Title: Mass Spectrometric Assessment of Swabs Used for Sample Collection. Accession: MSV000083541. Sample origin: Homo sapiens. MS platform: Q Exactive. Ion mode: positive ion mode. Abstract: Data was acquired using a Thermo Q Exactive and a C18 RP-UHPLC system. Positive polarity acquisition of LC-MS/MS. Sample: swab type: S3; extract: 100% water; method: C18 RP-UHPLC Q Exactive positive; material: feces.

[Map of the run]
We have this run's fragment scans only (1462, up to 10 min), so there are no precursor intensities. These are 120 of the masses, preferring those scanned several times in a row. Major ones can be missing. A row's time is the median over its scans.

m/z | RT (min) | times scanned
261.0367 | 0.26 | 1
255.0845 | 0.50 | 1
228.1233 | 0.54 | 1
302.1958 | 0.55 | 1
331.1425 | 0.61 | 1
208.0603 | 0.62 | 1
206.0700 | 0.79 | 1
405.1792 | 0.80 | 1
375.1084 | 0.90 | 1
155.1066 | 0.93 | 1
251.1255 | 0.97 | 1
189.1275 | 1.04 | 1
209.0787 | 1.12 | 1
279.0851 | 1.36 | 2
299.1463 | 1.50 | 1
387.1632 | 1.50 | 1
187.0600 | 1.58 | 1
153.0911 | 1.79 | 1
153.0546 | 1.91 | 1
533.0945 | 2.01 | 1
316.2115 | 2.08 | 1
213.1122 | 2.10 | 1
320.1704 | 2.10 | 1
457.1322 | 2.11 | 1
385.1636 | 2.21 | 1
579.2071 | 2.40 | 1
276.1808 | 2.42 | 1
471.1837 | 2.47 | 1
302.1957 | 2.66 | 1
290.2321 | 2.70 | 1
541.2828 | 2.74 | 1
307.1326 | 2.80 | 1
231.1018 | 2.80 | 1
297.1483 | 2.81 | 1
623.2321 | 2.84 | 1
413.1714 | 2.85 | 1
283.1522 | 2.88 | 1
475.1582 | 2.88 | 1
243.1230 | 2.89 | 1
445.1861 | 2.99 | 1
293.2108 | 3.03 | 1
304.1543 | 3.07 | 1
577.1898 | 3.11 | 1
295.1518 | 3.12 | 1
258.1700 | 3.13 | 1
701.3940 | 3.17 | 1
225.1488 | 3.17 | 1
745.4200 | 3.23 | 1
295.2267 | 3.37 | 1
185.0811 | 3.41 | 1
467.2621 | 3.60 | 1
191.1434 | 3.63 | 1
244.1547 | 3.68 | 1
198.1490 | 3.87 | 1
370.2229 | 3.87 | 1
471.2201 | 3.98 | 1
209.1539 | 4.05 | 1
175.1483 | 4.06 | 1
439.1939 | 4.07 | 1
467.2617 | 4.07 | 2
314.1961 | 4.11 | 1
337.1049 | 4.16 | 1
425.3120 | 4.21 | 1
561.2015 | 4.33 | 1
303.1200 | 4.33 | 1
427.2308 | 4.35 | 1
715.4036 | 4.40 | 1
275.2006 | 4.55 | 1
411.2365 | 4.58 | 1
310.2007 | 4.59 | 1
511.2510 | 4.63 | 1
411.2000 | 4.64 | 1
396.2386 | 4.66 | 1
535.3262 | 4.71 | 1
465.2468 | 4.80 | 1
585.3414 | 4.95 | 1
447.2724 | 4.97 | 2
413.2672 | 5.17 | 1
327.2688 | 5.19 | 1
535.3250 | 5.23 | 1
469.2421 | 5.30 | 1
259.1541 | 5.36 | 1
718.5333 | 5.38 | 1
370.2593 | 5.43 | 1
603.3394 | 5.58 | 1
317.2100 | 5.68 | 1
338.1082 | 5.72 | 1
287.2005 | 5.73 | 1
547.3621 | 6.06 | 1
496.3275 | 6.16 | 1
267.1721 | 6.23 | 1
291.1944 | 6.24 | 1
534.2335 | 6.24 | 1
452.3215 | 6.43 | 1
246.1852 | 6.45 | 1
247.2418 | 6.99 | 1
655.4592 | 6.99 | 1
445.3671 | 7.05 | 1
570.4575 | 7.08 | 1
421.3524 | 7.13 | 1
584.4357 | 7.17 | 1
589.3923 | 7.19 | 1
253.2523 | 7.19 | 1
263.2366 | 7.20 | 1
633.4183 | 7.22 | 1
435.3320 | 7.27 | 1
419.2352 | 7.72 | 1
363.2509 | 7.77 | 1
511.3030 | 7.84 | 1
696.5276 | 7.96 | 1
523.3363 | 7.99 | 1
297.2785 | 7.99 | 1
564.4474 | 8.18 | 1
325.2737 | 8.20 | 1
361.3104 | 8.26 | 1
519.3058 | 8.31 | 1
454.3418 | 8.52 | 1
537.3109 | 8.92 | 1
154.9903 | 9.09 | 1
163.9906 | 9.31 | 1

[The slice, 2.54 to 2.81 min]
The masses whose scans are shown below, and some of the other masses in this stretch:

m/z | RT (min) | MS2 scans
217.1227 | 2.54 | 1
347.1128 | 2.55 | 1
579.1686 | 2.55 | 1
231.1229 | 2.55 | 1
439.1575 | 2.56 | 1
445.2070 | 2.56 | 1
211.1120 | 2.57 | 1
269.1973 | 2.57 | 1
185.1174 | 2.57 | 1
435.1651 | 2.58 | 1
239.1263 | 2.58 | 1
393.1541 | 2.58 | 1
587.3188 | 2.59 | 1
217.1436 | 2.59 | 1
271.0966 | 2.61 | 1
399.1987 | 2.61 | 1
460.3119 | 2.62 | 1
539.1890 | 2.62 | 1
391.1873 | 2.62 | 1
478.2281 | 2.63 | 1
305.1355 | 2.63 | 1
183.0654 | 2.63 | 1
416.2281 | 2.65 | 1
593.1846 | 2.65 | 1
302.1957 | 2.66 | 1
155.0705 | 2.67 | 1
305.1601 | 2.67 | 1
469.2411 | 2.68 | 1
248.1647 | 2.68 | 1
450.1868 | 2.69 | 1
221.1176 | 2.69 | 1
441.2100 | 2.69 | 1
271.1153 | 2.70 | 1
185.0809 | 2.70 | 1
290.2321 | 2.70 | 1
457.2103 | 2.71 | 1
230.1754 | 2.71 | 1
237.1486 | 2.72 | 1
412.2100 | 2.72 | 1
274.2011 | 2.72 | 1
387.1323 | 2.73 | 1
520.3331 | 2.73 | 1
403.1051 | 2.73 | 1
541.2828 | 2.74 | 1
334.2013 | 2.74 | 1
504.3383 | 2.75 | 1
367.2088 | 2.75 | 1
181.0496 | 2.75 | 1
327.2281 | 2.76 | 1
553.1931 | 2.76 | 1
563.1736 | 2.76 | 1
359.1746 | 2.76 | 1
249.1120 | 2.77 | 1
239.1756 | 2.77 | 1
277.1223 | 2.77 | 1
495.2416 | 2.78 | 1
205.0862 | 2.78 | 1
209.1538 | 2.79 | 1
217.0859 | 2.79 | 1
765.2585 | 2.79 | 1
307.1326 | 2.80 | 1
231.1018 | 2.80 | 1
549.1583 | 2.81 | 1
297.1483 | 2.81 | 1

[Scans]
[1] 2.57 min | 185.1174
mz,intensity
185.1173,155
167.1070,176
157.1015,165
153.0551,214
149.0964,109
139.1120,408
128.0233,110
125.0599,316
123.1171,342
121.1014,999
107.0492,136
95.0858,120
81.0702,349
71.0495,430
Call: Composition C10H17O3+; not identified further. Confidence 1.00.
Annotated peaks: 185.1173 = C10H17O3+ (precursor) | 167.1070 = C10H15O2+ | 149.0964 = C10H13O+ | 139.1120 = C9H15O+ | 125.0599 = C7H9O2+ | 123.1171 = C9H15+ | 121.1014 = C9H13+ | 107.0492 = C7H7O+ | 95.0858 = C7H11+ | 81.0702 = C6H9+ | 71.0495 = C4H7O+

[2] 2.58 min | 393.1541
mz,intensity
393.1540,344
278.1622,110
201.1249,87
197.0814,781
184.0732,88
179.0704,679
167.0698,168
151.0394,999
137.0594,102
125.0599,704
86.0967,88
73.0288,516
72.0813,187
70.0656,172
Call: Possibly a dimer of the ion at 197.0814. Low-mass fragments fit 125.0599 C7H9O2+, 86.0967 C5H12N+, 73.0288 C3H5O2+, 72.0813 C4H10N+, 70.0656 C4H8N+.

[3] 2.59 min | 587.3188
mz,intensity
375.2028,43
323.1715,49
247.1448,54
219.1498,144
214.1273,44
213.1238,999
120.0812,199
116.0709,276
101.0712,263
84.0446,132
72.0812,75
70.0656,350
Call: Ion C29H43N6O7+, likely [M+H]+ of C29H42N6O7; structure open. Confidence 0.99. Class: Polypeptides.
Possible structures for C29H42N6O7 [M+H]+ (probability): CC(C)C(NC(=O)C(N)Cc1ccccc1)C(=O)NC(CCC(N)=O)C(=O)N1CCCC1C(=O)N1CCCC1C(=O)O (in silico) (0.15) | something else (0.85)
Annotated peaks: 375.2028 = C19H27N4O4+ | 323.1715 = C15H23N4O4+ | 247.1448 = C14H19N2O2+ | 219.1498 = C13H19N2O+ | 213.1238 = C10H17N2O3+ | 120.0812 = C8H10N+ | 116.0709 = C5H10NO2+ | 101.0712 = C4H9N2O+ | 84.0446 = C4H6NO+ | 72.0812 = C4H10N+ | 70.0656 = C4H8N+

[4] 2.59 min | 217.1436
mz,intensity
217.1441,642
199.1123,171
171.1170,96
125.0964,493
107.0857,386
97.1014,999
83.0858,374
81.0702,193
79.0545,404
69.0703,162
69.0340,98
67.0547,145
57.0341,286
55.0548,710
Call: Tentatively the lipid MG 8:0;O (C11H22O5, [M+H-H2O]+). Confidence 0.77.
Annotated peaks: 217.1441 = C11H21O4+ (precursor) | 125.0964 = C8H13O+ | 107.0857 = C8H11+ | 97.1014 = C7H13+ | 83.0858 = C6H11+ | 81.0702 = C6H9+ | 79.0545 = C6H7+ | 69.0703 = C5H9+ | 69.0340 = C4H5O+ | 67.0547 = C5H7+ | 57.0341 = C3H5O+ | 55.0548 = C4H7+

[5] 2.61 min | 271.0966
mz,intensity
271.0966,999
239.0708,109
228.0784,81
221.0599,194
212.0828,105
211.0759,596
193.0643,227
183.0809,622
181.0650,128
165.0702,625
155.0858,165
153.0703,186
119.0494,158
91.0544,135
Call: [M+H]+ of C16H14O4; a weak lead is COc1cc(C=Cc2ccc(O)c(C=O)c2)ccc1O or something close to it. Confidence 0.50.
Possible structures for C16H14O4 [M+H]+ (probability): COc1cc(C=Cc2ccc(O)c(C=O)c2)ccc1O (0.12) | COc1cc(C=Cc2ccc(O)cc2)cc(C=O)c1O (in silico) (0.05) | something else (0.83)
Annotated peaks: 271.0966 = C16H15O4+ (precursor) | 239.0708 = C15H11O3+ | 228.0784 = C14H12O3+• | 221.0599 = C15H9O2+ | 212.0828 = C14H12O2+• | 211.0759 = C14H11O2+ | 193.0643 = C14H9O+ | 183.0809 = C13H11O+ | 181.0650 = C13H9O+ | 165.0702 = C13H9+ | 155.0858 = C12H11+ | 153.0703 = C12H9+ | 119.0494 = C8H7O+ | 91.0544 = C7H7+

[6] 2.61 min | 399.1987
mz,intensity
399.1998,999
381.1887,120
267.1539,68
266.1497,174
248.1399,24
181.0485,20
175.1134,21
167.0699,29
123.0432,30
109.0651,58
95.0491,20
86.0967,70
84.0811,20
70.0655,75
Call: Mass differences fit H2O to 381.1887. Low-mass fragments fit 109.0651 C7H9O+, 95.0491 C6H7O+, 86.0967 C5H12N+, 84.0811 C5H10N+, 70.0655 C4H8N+.

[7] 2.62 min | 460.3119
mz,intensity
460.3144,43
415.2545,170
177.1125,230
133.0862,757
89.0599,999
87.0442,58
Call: [M+NH4]+ of C20H42O10; best candidate, uncertain: PEG-10EO, CCOCCOCCOCCOCCOCCOCCOCCOCCOCCO. Confidence 0.55. Class: Organooxygen compounds.
Possible structures for C20H42O10 [M+NH4]+ (probability): PEG-10EO, CCOCCOCCOCCOCCOCCOCCOCCOCCOCCO (0.55) | something else (0.45)
Annotated peaks: 460.3144 = C20H46NO10+ (precursor) | 415.2545 = C18H39O10+ | 177.1125 = C8H17O4+ | 133.0862 = C6H13O3+ | 89.0599 = C4H9O2+ | 87.0442 = C4H7O2+

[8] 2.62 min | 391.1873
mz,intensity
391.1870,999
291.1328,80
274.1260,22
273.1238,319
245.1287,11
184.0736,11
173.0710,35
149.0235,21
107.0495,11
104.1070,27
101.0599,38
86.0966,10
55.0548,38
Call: Low-mass fragments fit 104.1070 C5H14NO+, 101.0599 C5H9O2+, 55.0548 C4H7+.

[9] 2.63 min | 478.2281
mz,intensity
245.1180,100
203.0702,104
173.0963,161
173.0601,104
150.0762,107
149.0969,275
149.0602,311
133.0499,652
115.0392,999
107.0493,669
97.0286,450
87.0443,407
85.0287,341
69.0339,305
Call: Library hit: C1(O)C(COC2OCC(O)(CO)C2O)OC(OC(C)CCc2ccc(O)cc2)C(O)C1O; C21H32O11; [M+NH4]+. Regioisomers cannot be ruled out by MS2.
Annotated peaks: 245.1180 = C15H17O3+ | 203.0702 = C12H11O3+ | 173.0963 = C12H13O+ | 173.0601 = C11H9O2+ | 150.0762 = C5H12NO4+ | 149.0969 = C10H13O+ | 149.0602 = C9H9O2+ | 133.0499 = C5H9O4+ | 115.0392 = C5H7O3+ | 107.0493 = C7H7O+ | 97.0286 = C5H5O2+ | 87.0443 = C4H7O2+ | 85.0287 = C4H5O2+ | 69.0339 = C4H5O+

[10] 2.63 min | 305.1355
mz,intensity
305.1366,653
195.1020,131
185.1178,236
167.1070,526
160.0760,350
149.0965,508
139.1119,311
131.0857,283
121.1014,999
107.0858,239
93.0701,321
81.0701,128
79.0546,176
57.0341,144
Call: Low-mass fragments fit 149.0965 C10H13O+, 139.1119 C9H15O+, 131.0857 C10H11+, 121.1014 C9H13+, 107.0858 C8H11+, 93.0701 C7H9+, 81.0701 C6H9+, 79.0546 C6H7+, 57.0341 C3H5O+. Ranked ion formulas (unconfirmed): C12H21N2O7+ 0.09.

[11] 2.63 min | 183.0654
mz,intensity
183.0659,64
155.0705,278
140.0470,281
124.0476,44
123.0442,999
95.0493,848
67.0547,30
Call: Ion C9H11O4+, likely [M+H]+ of C9H10O4; structure open. Confidence 0.96.
Possible structures for C9H10O4 [M+H]+ (probability): Syringaldehyde, COc1cc(C=O)cc(OC)c1O (0.29) | 5-hydroxy-2,4-dimethoxybenzaldehyde, COc1cc(OC)c(C=O)cc1O (0.03) | 4-hydroxy-2,5-dimethoxybenzaldehyde, COc1cc(C=O)c(OC)cc1O (0.03) | something else (0.65)
Annotated peaks: 183.0659 = C9H11O4+ (precursor) | 155.0705 = C8H11O3+ | 140.0470 = C7H8O3+• | 123.0442 = C7H7O2+ | 95.0493 = C6H7O+

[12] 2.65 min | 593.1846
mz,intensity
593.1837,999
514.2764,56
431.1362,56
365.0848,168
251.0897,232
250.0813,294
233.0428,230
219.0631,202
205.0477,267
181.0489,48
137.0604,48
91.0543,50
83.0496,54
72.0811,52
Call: Ion C26H34NaO14+, likely [M+Na]+ of C26H34O14; structure open. Confidence 0.94.
Possible structures for C26H34O14 [M+Na]+ (probability): COc1cc(C(=O)OCC2OC(Oc3c(OC)cc(CC(O)CO)cc3OC)C(O)C(O)C2O)cc(OC)c1O (in silico) (0.11) | something else (0.89)
Annotated peaks: 593.1837 = C26H34NaO14+ (precursor) | 365.0848 = C15H18NaO9+ | 251.0897 = C11H16NaO5+ | 250.0813 = C11H15NaO5+• | 233.0428 = C10H10NaO5+ | 219.0631 = C10H12NaO4+ | 205.0477 = C9H10NaO4+ | 181.0489 = C9H9O4+ | 137.0604 = C8H9O2+ | 91.0543 = C7H7+ | 83.0496 = C5H7O+

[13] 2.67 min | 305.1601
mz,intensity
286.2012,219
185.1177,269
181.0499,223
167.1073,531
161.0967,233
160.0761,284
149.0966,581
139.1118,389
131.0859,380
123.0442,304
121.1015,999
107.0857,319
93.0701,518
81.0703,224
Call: Low-mass fragments fit 167.1073 C10H15O2+, 139.1118 C9H15O+, 121.1015 C9H13+, 107.0857 C8H11+, 93.0701 C7H9+, 81.0703 C6H9+. Ranked ion formulas (unconfirmed): C15H21N4O3+ 0.19.

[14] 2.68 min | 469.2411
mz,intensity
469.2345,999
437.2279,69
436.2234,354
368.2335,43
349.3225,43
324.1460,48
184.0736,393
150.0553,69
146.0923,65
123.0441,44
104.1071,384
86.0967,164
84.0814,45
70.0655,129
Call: Low-mass fragments fit 146.0923 C5H12N3O2+, 123.0441 C7H7O2+, 104.1071 C5H14NO+, 86.0967 C5H12N+, 84.0814 C5H10N+, 70.0655 C4H8N+.

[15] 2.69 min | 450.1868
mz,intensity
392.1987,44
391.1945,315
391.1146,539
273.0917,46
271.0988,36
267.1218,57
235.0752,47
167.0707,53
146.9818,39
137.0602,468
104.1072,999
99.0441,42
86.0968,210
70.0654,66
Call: Likely the lipid LPC 9:1;O2 (C17H34NO9P, [M+Na]+). Confidence 0.88.
Annotated peaks: 391.1146 = C14H25NaO9P+ | 267.1218 = C12H20NaO5+ | 235.0752 = C16H11O2+ | 167.0707 = C9H11O3+ | 137.0602 = C8H9O2+ | 104.1072 = C5H14NO+ | 99.0441 = C5H7O2+ | 86.0968 = C5H12N+ | 70.0654 = C4H8N+

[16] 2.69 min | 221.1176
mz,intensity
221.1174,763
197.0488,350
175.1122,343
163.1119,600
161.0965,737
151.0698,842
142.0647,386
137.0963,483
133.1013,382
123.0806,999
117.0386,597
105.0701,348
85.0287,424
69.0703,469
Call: Ion C13H17O3+, likely [M+H]+ of C13H16O3; structure open. Confidence 0.75.
Annotated peaks: 221.1174 = C13H17O3+ (precursor) | 175.1122 = C12H15O+ | 163.1119 = C11H15O+ | 161.0965 = C11H13O+ | 137.0963 = C9H13O+ | 133.1013 = C10H13+ | 123.0806 = C8H11O+ | 105.0701 = C8H9+ | 85.0287 = C4H5O2+ | 69.0703 = C5H9+

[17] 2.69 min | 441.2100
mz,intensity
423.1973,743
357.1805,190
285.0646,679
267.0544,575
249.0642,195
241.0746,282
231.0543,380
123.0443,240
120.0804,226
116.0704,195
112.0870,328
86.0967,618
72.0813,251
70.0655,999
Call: Low-mass fragments fit 123.0443 C7H7O2+, 120.0804 C8H10N+, 116.0704 C5H10NO2+, 112.0870 C5H10N3+, 86.0967 C5H12N+, 72.0813 C4H10N+, 70.0655 C4H8N+.

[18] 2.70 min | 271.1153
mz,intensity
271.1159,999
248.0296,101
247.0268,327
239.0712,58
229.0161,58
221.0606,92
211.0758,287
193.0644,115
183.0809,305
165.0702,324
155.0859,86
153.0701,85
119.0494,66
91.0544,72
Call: Reads as calcium adduct ion (CaC11H23N2OS+). Confidence 0.51.

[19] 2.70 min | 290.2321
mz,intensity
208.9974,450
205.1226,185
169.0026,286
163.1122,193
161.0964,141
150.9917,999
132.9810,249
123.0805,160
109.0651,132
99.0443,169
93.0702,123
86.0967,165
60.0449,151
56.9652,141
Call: Low-mass fragments fit 86.0967 C5H12N+, 60.0449 C2H6NO+.

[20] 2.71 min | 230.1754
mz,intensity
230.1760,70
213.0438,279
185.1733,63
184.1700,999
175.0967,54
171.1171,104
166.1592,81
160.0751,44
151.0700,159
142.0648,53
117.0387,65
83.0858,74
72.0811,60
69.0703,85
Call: Ion C12H24NO3+, likely [M+H]+ of C12H23NO3; structure open. Confidence 0.86.
Annotated peaks: 230.1760 = C12H24NO3+ (precursor) | 184.1700 = C11H22NO+ | 166.1592 = C11H20N+ | 83.0858 = C6H11+ | 72.0811 = C4H10N+ | 69.0703 = C5H9+

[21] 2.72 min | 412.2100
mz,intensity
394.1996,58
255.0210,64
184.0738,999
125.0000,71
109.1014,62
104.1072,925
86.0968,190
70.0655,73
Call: Tentatively the lipid LPC 9:1;O (C17H34NO8P, [M+H]+). Confidence 0.75.
Annotated peaks: 394.1996 = C17H33NO7P+ | 184.0738 = C5H15NO4P+ | 125.0000 = C2H6O4P+ | 109.1014 = C8H13+ | 104.1072 = C5H14NO+ | 86.0968 = C5H12N+ | 70.0655 = C4H8N+

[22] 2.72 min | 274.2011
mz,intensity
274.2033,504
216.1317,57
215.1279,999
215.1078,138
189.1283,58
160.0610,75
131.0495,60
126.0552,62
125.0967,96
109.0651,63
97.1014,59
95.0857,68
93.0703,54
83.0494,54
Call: Ion C14H28NO4+, likely [M]+ of C14H28NO4; structure open. Confidence 0.82.
Possible structures for C14H28NO4 [M]+ (probability): 2-(8-carboxyoctanoyloxy)ethyl-trimethylazanium, C[N+](C)(C)CCOC(=O)CCCCCCCC(=O)O (in silico) (0.21) | something else (0.79)
Annotated peaks: 274.2033 = C14H28NO4+ (precursor) | 215.1279 = C11H19O4+ | 189.1283 = C13H17O+ | 160.0610 = C6H10NO4+ | 131.0495 = C9H7O+ | 126.0552 = C6H8NO2+ | 125.0967 = C8H13O+ | 109.0651 = C7H9O+ | 97.1014 = C7H13+ | 95.0857 = C7H11+ | 93.0703 = C7H9+ | 83.0494 = C5H7O+

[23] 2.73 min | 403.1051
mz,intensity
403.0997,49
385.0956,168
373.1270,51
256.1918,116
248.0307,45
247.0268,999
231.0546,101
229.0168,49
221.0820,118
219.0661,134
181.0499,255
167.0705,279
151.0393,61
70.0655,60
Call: Mass differences fit H2O to 385.0956. Low-mass fragments fit 70.0655 C4H8N+. Ranked ion formulas (unconfirmed): C19H20N2O6P+ 0.13.

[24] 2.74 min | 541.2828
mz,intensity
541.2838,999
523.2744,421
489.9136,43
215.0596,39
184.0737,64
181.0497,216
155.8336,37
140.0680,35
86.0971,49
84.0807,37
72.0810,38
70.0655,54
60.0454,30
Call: Mass differences fit H2O to 523.2744. Low-mass fragments fit 86.0971 C5H12N+, 84.0807 C5H10N+, 72.0810 C4H10N+, 70.0655 C4H8N+.

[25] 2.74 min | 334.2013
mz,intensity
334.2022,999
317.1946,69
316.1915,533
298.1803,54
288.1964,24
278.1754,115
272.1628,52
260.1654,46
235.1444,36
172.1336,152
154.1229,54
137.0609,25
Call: [M+H]+ of C19H27NO4; best candidate, uncertain: Drotebanol, COc1ccc2c(c1OC)C13CCN(C)C(C2)C1(O)CCC(O)C3. Confidence 0.58.
Possible structures for C19H27NO4 [M+H]+ (probability): Drotebanol, COc1ccc2c(c1OC)C13CCN(C)C(C2)C1(O)CCC(O)C3 (0.58) | Methiosetin, CC(O)C1C(=O)C(=C(O)C2C(C)C=CC3CCCCC32)C(=O)N1C (0.08) | something else (0.34)
Annotated peaks: 334.2022 = C19H28NO4+ (precursor) | 316.1915 = C19H26NO3+ | 298.1803 = C19H24NO2+ | 288.1964 = C18H26NO2+ | 278.1754 = C16H24NO3+ | 260.1654 = C16H22NO2+ | 172.1336 = C9H18NO2+ | 154.1229 = C9H16NO+ | 137.0609 = C8H9O2+

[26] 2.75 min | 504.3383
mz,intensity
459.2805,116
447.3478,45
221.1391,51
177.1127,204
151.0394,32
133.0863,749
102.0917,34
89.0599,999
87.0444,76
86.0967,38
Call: [M+NH4]+ of C22H46O11; best candidate, uncertain: CCOCCOCCOCCOCCOCCOCCOCCOCCOCCOCCO. Confidence 0.64.
Possible structures for C22H46O11 [M+NH4]+ (probability): CCOCCOCCOCCOCCOCCOCCOCCOCCOCCOCCO (0.64) | OCCOCCOCCOCCOCCCCOCCOCCOCCOCCOCCO (0.03) | something else (0.33)
Annotated peaks: 459.2805 = C20H43O11+ | 221.1391 = C10H21O5+ | 177.1127 = C8H17O4+ | 133.0863 = C6H13O3+ | 89.0599 = C4H9O2+ | 87.0444 = C4H7O2+

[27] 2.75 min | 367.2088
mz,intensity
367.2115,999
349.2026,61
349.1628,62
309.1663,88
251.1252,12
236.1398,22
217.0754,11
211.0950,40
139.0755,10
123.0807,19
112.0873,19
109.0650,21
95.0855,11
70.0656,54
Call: Low-mass fragments fit 123.0807 C8H11O+, 112.0873 C5H10N3+, 109.0650 C7H9O+, 95.0855 C7H11+, 70.0656 C4H8N+.

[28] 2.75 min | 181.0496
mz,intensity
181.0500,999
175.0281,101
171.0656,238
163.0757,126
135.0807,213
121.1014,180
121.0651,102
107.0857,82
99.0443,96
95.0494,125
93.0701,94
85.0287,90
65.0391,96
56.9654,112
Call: [M+H-H2O]+ of C9H10O5; best candidate, uncertain: Syringic acid, COc1cc(C(=O)O)cc(OC)c1O.

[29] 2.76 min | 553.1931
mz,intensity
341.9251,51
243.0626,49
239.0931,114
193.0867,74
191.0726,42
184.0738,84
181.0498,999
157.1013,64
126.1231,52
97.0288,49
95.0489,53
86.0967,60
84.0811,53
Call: Composition C26H33O13+; not identified further. A better scan would help confirm this. Confidence 0.91.
Annotated peaks: 193.0867 = C11H13O3+ | 181.0498 = C9H9O4+ | 157.1013 = C12H13+ | 97.0288 = C5H5O2+ | 95.0489 = C6H7O+

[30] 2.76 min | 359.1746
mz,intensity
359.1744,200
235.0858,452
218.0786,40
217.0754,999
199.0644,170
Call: Likely metal adduct ion. Confidence 0.77.

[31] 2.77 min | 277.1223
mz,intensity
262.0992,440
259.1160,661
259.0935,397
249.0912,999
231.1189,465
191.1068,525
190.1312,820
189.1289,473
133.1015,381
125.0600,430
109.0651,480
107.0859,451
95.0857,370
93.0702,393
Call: Mass differences fit C2H4 to 249.0912. Low-mass fragments fit 125.0600 C7H9O2+, 109.0651 C7H9O+, 107.0859 C8H11+, 95.0857 C7H11+, 93.0702 C7H9+.

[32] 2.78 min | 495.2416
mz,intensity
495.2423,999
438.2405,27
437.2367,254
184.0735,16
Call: Tentative composition C20H40NaO12+. A better scan would help confirm this. Confidence 0.70.
Annotated peaks: 495.2423 = C20H40NaO12+ (precursor) | 437.2367 = C18H38NaO10+

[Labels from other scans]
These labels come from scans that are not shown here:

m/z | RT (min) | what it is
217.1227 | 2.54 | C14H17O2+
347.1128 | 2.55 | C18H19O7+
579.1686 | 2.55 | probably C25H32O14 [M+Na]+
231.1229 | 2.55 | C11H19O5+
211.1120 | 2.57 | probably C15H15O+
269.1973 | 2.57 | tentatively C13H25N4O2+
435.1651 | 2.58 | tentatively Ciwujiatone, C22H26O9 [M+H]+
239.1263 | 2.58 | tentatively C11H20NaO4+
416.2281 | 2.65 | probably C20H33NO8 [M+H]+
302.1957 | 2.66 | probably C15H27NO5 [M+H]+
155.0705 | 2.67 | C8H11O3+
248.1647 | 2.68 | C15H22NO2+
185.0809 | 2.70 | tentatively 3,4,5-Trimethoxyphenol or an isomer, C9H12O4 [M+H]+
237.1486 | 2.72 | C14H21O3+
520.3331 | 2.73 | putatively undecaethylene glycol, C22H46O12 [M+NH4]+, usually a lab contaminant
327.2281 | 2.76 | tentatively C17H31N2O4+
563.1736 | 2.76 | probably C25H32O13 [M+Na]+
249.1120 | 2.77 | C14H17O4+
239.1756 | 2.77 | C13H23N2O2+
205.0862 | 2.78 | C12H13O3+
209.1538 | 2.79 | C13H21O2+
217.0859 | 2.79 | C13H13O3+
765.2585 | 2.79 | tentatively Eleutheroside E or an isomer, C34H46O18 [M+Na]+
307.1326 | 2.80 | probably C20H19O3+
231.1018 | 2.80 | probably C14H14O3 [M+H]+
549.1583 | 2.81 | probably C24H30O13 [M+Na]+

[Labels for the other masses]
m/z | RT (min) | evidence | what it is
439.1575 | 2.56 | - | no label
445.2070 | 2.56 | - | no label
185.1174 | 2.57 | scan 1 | C10H17O3+
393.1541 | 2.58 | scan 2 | no label
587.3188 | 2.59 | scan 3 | probably C29H42N6O7 [M+H]+
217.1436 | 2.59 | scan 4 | tentatively MG 8:0;O, C11H22O5 [M+H-H2O]+
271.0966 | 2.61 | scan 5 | tentatively COc1cc(C=Cc2ccc(O)c(C=O)c2)ccc1O or an isomer, C16H14O4 [M+H]+
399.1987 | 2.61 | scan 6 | no label
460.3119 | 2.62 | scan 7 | tentatively PEG-10EO, C20H42O10 [M+NH4]+, usually a lab contaminant
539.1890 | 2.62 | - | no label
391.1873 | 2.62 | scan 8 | no label
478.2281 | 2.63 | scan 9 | putatively CC(CCc1ccc(O)cc1)OC1OC(COC2OCC(O)(CO)C2O)C(O)C(O)C1O or an isomer, C21H32O11 [M+NH4]+
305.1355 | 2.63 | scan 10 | no label
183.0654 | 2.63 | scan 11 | probably C9H10O4 [M+H]+
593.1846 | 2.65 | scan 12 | probably C26H34O14 [M+Na]+
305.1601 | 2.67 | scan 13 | no label
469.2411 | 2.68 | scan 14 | no label
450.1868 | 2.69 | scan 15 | likely LPC 9:1;O2, C17H34NO9P [M+Na]+
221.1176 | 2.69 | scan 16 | probably C13H16O3 [M+H]+
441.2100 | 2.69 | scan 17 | no label
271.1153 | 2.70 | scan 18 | probably a calcium adduct ion
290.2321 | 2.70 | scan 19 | no label
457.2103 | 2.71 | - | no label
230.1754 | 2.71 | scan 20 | probably C12H23NO3 [M+H]+
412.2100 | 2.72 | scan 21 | tentatively LPC 9:1;O, C17H34NO8P [M+H]+
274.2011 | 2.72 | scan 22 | probably C14H28NO4 [M]+
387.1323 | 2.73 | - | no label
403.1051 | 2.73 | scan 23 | no label
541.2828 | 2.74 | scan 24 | no label
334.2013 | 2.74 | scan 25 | tentatively Drotebanol, C19H27NO4 [M+H]+
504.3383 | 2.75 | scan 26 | tentatively CCOCCOCCOCCOCCOCCOCCOCCOCCOCCOCCO, C22H46O11 [M+NH4]+, usually a lab contaminant
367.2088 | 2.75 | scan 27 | no label
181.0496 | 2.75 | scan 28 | tentatively Syringic acid, C9H10O5 [M+H-H2O]+
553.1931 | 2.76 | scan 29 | probably C26H33O13+
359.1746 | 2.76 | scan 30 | probably a metal adduct ion
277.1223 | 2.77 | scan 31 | no label
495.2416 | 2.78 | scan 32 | tentatively C20H40NaO12+
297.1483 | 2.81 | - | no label